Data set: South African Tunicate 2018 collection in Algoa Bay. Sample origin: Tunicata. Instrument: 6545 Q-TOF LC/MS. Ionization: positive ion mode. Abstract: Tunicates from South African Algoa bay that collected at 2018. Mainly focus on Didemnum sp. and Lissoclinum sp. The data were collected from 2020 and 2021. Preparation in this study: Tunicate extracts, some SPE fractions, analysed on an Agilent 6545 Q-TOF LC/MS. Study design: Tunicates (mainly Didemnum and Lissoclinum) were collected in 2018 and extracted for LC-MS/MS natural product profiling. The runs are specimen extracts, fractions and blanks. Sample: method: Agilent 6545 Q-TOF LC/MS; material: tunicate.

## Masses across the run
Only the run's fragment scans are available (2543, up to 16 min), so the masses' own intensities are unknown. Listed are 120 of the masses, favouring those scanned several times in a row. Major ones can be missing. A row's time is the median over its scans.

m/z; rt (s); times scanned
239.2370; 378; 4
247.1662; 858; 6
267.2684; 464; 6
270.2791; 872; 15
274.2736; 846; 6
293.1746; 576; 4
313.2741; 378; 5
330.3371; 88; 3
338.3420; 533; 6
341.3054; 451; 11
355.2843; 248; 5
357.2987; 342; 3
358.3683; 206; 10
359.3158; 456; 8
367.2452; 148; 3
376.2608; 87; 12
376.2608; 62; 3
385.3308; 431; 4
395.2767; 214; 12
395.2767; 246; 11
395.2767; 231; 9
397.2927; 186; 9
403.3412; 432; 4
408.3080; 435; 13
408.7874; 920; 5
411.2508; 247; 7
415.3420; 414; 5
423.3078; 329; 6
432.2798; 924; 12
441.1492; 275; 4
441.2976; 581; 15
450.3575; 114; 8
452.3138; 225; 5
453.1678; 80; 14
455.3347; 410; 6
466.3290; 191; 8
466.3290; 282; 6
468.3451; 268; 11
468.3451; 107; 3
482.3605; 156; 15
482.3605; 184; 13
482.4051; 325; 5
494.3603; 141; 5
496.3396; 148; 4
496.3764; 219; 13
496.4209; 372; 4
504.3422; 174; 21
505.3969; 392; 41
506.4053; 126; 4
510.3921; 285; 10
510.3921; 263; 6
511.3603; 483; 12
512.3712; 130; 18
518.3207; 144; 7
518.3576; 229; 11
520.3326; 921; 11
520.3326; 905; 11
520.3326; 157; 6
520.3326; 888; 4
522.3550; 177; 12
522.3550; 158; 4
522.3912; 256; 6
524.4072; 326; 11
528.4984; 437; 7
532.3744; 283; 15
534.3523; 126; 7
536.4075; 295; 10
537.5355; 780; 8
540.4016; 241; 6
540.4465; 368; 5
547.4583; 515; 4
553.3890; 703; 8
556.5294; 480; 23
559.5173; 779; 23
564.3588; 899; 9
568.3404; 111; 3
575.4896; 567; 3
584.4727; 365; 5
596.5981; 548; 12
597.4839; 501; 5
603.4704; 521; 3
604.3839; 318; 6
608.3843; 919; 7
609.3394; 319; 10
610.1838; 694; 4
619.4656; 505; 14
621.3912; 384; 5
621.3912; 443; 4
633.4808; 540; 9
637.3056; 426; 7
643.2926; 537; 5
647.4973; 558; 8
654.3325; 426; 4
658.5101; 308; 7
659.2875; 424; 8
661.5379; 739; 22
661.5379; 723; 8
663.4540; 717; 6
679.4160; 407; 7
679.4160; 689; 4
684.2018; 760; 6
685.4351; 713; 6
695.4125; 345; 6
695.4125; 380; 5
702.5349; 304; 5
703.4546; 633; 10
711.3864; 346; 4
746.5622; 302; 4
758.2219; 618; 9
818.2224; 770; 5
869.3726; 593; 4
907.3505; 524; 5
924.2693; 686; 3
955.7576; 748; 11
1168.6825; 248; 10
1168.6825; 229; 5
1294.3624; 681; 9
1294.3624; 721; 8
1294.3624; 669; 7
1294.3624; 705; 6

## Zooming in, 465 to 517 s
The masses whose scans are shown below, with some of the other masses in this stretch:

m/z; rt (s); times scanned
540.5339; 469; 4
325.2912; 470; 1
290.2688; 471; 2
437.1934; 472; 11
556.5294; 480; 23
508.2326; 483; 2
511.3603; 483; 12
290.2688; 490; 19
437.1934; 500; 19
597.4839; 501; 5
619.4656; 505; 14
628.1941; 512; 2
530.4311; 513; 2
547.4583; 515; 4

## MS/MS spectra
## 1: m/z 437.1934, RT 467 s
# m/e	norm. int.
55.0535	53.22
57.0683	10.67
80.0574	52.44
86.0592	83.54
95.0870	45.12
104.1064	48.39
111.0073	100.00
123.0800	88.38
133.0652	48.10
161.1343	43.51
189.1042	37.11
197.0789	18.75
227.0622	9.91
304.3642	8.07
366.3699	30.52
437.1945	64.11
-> Ion formula probably C24H30NaO6+. This scan alone may not settle the call.

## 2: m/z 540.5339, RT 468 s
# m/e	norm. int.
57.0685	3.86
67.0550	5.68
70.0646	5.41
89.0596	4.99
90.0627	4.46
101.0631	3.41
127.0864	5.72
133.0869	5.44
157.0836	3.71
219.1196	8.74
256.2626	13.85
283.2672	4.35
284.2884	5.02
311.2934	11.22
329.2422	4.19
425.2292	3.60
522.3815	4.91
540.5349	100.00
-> Ion formula probably C34H70NO3+. This scan alone may not settle the call.

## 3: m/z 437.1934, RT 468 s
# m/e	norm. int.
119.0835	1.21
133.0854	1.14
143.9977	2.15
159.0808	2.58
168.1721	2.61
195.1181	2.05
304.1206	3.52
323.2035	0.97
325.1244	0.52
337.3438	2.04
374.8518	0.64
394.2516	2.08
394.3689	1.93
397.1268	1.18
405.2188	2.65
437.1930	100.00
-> Ion formula probably C24H30NaO6+. This scan alone may not settle the call.

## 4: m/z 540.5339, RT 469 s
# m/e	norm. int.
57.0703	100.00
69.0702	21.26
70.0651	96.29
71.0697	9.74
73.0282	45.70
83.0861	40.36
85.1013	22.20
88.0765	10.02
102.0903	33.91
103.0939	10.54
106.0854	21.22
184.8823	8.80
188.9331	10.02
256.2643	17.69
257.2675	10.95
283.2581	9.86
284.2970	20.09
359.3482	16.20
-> Ion formula probably C34H70NO3+. This scan alone may not settle the call. Estimated probability 0.89.
Assigned peaks: 106.0854 = C4H12NO2+; 102.0903 = C5H12NO+; 88.0765 = C4H10NO+; 85.1013 = C6H13+; 83.0861 = C6H11+; 73.0282 = C3H5O2+; 70.0651 = C4H8N+; 69.0702 = C5H9+; 57.0703 = C4H9+

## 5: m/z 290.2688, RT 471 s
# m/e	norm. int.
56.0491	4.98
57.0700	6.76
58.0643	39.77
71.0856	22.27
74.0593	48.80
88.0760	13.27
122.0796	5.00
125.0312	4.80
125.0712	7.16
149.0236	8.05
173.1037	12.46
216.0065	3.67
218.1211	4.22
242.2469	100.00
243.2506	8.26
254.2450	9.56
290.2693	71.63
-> [M+H]+ of C16H35NO3; a weak lead is N,N-bis(2-hydroxyethyl)dodecan-1-amine oxide, CCCCCCCCCCCC[N+]([O-])(CCO)CCO or something close to it. Estimated probability 0.51.
Ranked candidates for C16H35NO3 [M+H]+: 0.30 N,N-bis(2-hydroxyethyl)dodecan-1-amine oxide, CCCCCCCCCCCC[N+]([O-])(CCO)CCO; 0.70 other
Assigned peaks: 290.2693 = C16H36NO3+ precursor; 242.2469 = C15H32NO+ (loss of CH4O2); 88.0760 = C4H10NO+; 74.0593 = C3H8NO+; 71.0856 = C5H11+; 58.0643 = C3H8N+; 57.0700 = C4H9+; 56.0491 = C3H6N+

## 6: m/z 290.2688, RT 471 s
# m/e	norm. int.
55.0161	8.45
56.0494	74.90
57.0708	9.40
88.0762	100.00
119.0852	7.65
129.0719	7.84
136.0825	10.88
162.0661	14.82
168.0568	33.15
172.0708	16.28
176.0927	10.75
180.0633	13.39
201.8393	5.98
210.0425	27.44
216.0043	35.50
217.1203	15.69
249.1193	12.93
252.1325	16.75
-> Composition C16H36NO3+; not identified further. Much of the strong signal is not assigned to this ion.

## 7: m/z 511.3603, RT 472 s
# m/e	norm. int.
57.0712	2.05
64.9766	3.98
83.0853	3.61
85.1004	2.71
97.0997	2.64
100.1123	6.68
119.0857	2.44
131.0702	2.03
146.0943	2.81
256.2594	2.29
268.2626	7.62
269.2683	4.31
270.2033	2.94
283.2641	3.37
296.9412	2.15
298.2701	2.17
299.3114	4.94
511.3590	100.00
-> Ion formula probably C27H52NaO7+. This ion alone may not settle the call.

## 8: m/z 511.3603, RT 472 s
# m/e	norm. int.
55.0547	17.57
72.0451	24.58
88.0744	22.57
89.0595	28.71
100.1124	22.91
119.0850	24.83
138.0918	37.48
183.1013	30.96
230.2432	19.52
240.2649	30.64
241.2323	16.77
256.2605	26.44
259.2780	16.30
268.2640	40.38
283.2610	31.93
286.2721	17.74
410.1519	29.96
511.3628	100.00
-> Small ions: 119.0850 C9H11+, 100.1124 C6H14N+, 89.0595 C4H9O2+. Formula: undetermined. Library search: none.

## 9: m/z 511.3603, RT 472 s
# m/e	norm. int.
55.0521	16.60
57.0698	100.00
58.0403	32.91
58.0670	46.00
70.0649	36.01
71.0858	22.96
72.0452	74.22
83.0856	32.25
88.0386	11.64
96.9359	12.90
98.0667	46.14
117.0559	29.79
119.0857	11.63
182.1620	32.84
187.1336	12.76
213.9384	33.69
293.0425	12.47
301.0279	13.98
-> Small ions: 119.0857 C9H11+, 83.0856 C6H11+, 71.0858 C5H11+, 70.0649 C4H8N+, 57.0698 C4H9+. Formula: undetermined. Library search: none.

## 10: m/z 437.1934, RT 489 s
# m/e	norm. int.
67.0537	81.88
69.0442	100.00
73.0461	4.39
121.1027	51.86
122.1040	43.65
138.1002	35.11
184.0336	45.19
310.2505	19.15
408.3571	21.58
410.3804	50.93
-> Ion formula probably C24H30NaO6+. This scan alone may not settle the call. Much of the strong signal is not assigned to this ion.

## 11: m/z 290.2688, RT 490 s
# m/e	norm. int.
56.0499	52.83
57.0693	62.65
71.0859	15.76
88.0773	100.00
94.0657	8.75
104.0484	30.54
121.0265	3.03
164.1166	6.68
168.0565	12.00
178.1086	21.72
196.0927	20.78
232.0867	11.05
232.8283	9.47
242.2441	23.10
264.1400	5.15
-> Ion formula probably C16H36NO3+. Much of the strong signal is not assigned to this ion.

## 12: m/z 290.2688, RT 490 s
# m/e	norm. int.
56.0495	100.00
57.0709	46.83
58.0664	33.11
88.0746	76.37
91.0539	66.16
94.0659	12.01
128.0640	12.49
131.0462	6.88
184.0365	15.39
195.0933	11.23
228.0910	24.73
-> Ion C16H36NO3+, likely [M+H]+ of C16H35NO3; structure open. This scan alone may not settle the call. Estimated probability 0.74.
Assigned peaks: 94.0659 = C6H8N+; 91.0539 = C7H7+; 88.0746 = C4H10NO+; 56.0495 = C3H6N+

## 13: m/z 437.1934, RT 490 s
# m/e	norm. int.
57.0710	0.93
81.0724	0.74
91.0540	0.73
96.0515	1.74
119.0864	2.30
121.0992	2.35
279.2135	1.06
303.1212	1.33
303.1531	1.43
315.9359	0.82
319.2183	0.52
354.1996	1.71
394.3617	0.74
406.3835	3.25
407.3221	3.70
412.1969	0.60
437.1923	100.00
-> Ion formula probably C24H30NaO6+. This scan alone may not settle the call.

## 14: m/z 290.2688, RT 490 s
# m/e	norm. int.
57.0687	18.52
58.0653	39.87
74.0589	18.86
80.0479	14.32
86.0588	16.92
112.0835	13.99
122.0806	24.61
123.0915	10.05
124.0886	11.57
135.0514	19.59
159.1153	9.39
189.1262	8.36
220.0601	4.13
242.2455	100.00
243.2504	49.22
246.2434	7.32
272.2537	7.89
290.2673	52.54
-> Ion C16H36NO3+, likely [M+H]+ of C16H35NO3; structure open.

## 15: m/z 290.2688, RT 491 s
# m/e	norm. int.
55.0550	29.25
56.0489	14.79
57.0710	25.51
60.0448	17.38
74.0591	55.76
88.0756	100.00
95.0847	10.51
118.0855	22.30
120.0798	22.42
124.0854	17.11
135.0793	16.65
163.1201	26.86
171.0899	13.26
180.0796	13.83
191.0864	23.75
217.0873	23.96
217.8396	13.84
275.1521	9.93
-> Ion C16H36NO3+, likely [M+H]+ of C16H35NO3; structure open. Estimated probability 0.72.
Assigned peaks: 118.0855 = C5H12NO2+ (loss of C11H24O); 95.0847 = C7H11+; 88.0756 = C4H10NO+; 74.0591 = C3H8NO+; 60.0448 = C2H6NO+; 56.0489 = C3H6N+; 55.0550 = C4H7+

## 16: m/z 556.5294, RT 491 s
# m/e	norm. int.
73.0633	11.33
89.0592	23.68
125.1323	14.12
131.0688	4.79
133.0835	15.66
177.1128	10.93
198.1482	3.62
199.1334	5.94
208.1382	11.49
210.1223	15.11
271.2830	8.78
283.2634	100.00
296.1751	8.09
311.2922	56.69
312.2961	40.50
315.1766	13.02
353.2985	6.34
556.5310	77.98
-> Ion formula probably C34H70NO4+.

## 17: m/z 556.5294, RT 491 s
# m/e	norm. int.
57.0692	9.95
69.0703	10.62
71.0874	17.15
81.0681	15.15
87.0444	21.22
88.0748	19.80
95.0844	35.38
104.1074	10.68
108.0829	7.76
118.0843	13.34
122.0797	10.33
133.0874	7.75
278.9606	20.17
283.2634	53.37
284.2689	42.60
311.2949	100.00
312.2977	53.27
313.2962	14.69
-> Ion formula probably C34H70NO4+. This scan alone may not settle the call. Estimated probability 0.80.
Assigned peaks: 311.2949 = C20H39O2+; 283.2634 = C18H35O2+; 104.1074 = C5H14NO+; 95.0844 = C7H11+; 88.0748 = C4H10NO+; 87.0444 = C4H7O2+; 69.0703 = C5H9+; 57.0692 = C4H9+

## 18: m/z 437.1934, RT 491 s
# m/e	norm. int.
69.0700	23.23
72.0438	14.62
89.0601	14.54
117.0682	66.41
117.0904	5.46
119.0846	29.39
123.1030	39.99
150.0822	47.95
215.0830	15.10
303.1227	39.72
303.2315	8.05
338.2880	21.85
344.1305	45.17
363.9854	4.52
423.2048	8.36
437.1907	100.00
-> Ion formula probably C24H30NaO6+. This scan alone may not settle the call. Estimated probability 0.79.
Assigned peaks: 437.1907 = C24H30NaO6+ precursor; 303.1227 = C17H19O5+ (loss of C7H11NaO); 119.0846 = C9H11+; 117.0904 = C6H13O2+; 69.0700 = C5H9+

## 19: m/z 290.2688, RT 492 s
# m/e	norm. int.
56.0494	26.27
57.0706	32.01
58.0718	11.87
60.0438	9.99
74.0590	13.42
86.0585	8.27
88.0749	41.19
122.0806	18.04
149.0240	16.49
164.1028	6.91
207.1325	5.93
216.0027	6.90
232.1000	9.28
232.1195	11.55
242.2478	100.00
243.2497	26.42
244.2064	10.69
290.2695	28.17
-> Composition C16H36NO3+; not identified further. This scan alone may not settle the call. Estimated probability 0.98.
Assigned peaks: 290.2695 = C16H36NO3+ precursor; 242.2478 = C15H32NO+ (loss of CH4O2); 122.0806 = C4H12NO3+ (loss of C12H24); 88.0749 = C4H10NO+; 74.0590 = C3H8NO+; 60.0438 = C2H6NO+; 57.0706 = C4H9+; 56.0494 = C3H6N+

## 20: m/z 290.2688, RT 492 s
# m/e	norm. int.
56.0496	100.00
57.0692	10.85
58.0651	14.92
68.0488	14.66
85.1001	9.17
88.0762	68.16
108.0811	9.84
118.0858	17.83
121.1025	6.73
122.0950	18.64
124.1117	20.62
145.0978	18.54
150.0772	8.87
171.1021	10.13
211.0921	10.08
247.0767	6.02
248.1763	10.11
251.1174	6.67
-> Composition C16H36NO3+; not identified further. Estimated probability 0.95.
Assigned peaks: 124.1117 = C8H14N+; 118.0858 = C5H12NO2+ (loss of C11H24O); 108.0811 = C7H10N+; 88.0762 = C4H10NO+; 85.1001 = C6H13+; 68.0488 = C4H6N+; 58.0651 = C3H8N+; 57.0692 = C4H9+; 56.0496 = C3H6N+

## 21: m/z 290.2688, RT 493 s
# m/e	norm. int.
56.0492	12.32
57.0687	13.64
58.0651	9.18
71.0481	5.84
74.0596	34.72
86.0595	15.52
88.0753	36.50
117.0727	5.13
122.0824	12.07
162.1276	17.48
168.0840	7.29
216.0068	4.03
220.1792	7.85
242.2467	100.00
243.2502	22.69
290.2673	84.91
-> Ion C16H36NO3+, likely [M+H]+ of C16H35NO3; structure open. This scan alone may not settle the call. Estimated probability 0.82.
Ranked candidates: 0.10 hydroxyhexadecanoate, CCCCCCCCCCCCCCC(O)C(=O)O as [M+NH4]+; 0.03 1-(2,2-dimethylheptylamino)-3-(2-ethoxyethoxy)propan-2-ol, CCCCCC(C)(C)CNCC(O)COCCOCC as [M+H]+; 0.03 7-hydroxyhexadecanoic acid, CCCCCCCCCC(O)CCCCCC(=O)O as [M+NH4]+; 0.03 1-[bis(2-hydroxyethyl)amino]dodecan-2-ol, CCCCCCCCCCC(O)CN(CCO)CCO as [M+H]+; 0.81 other
Assigned peaks: 290.2673 = C16H36NO3+ precursor; 242.2467 = C15H32NO+ (loss of CH4O2); 88.0753 = C4H10NO+; 86.0595 = C4H8NO+; 74.0596 = C3H8NO+; 71.0481 = C4H7O+; 58.0651 = C3H8N+; 56.0492 = C3H6N+

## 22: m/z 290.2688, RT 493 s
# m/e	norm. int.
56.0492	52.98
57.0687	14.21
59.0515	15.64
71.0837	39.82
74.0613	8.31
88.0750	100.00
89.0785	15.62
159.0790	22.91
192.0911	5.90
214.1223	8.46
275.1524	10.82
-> Ion C16H36NO3+, likely [M+H]+ of C16H35NO3; structure open. Estimated probability 0.77.
Ranked candidates for C16H32O3 [M+NH4]+: 0.12 hexadecaneperoxoic acid, CCCCCCCCCCCCCCCC(=O)OO; 0.88 other
Assigned peaks: 88.0750 = C4H10NO+; 56.0492 = C3H6N+

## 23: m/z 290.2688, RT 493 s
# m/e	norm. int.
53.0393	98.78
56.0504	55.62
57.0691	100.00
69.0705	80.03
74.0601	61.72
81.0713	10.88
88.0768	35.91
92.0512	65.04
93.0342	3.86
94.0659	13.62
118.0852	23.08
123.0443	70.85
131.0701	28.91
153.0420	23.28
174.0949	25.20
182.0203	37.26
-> Ion C16H36NO3+, likely [M+H]+ of C16H35NO3; structure open. Estimated probability 0.87.
Ranked candidates for C16H32O3 [M+NH4]+: 0.16 hydroxyhexadecanoate, CCCCCCCCCCCCCCC(O)C(=O)O; 0.84 other
Assigned peaks: 131.0701 = C6H11O3+; 118.0852 = C5H12NO2+ (loss of C11H24O); 94.0659 = C6H8N+; 74.0601 = C3H8NO+; 69.0705 = C5H9+; 57.0691 = C4H9+; 56.0504 = C3H6N+; 53.0393 = C4H5+

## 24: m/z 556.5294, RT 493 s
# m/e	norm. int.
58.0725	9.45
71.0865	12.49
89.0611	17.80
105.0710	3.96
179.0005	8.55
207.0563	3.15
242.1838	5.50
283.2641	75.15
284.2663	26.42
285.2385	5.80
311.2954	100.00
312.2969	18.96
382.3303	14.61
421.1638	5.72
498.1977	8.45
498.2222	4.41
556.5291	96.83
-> Ion formula probably C34H70NO4+. This scan alone may not settle the call.

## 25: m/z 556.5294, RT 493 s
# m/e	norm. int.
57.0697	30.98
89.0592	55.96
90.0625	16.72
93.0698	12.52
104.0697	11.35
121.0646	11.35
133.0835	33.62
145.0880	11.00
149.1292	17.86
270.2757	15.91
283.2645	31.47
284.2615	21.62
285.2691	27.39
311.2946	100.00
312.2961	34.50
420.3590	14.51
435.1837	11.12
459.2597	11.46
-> Ion C34H70NO4+, likely [M+NH4]+ of C34H66O4; structure open.

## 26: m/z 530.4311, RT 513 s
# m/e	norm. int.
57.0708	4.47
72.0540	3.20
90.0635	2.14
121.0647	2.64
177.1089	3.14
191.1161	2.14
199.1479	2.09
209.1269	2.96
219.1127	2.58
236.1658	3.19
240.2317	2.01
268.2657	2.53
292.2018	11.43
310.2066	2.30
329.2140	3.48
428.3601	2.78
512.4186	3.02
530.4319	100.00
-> Ion formula probably C32H56N3O3+. This ion alone may not settle the call.

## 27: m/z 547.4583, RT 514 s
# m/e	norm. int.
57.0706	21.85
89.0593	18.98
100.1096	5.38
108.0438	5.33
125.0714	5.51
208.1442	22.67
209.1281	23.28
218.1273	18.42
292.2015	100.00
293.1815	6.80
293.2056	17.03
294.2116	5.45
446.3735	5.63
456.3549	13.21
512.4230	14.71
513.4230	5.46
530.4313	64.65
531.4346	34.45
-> Ion C32H59N4O3+, likely [M+NH4]+ of C32H55N3O3; structure open. Estimated probability 0.76.
Ranked candidates for C32H55N3O3 [M+NH4]+: 0.18 CCCCCCCCCCCCCCCC(=O)Nc1cc(NC(=O)C(C)(C)C)cc(NC(=O)C(C)(C)C)c1 (in silico); 0.82 other
Assigned peaks: 530.4313 = C32H56N3O3+ (loss of NH3); 446.3735 = C27H48N3O2+ (loss of C5H11NO); 292.2015 = C16H26N3O2+; 209.1281 = C11H17N2O2+; 208.1442 = C11H18N3O+; 125.0714 = C6H9N2O+; 108.0438 = C6H6NO+; 57.0706 = C4H9+

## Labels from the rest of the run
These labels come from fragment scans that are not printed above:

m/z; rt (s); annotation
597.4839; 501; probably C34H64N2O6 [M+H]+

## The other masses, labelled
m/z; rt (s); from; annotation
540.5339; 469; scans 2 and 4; tentatively C34H70NO3+
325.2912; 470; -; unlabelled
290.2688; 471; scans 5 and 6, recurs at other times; tentatively N,N-bis(2-hydroxyethyl)dodecan-1-amine oxide or an isomer, C16H35NO3 [M+H]+, usually a lab contaminant (perhaps background, or a peak's tail)
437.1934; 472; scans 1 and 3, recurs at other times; tentatively C24H30NaO6+ (perhaps background, or a peak's tail)
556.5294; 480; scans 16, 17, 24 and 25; probably C34H66O4 [M+NH4]+
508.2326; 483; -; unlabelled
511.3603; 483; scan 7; tentatively C27H52NaO7+
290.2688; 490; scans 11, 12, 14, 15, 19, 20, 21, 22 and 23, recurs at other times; probably C16H35NO3 [M+H]+ (perhaps background, or a peak's tail)
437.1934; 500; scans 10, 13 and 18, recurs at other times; tentatively C24H30NaO6+ (the spectrum may be mixed) (perhaps background, or a peak's tail)
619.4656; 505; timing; probably [M+Na]+ of the molecule that gives 597.4839 (C34H64N2O6)
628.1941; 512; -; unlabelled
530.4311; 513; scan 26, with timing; probably [M+H]+ of the molecule that gives 547.4583 (C32H55N3O3)
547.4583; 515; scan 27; probably C32H55N3O3 [M+NH4]+

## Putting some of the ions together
- At 501 s, 2 masses probably come from one molecule, C34H64N2O6: 597.4839 [M+H]+ and 619.4656 [M+Na]+.
- At 515 s, 2 masses probably come from one molecule, C32H55N3O3: 547.4583 [M+NH4]+ and 530.4311 [M+H]+.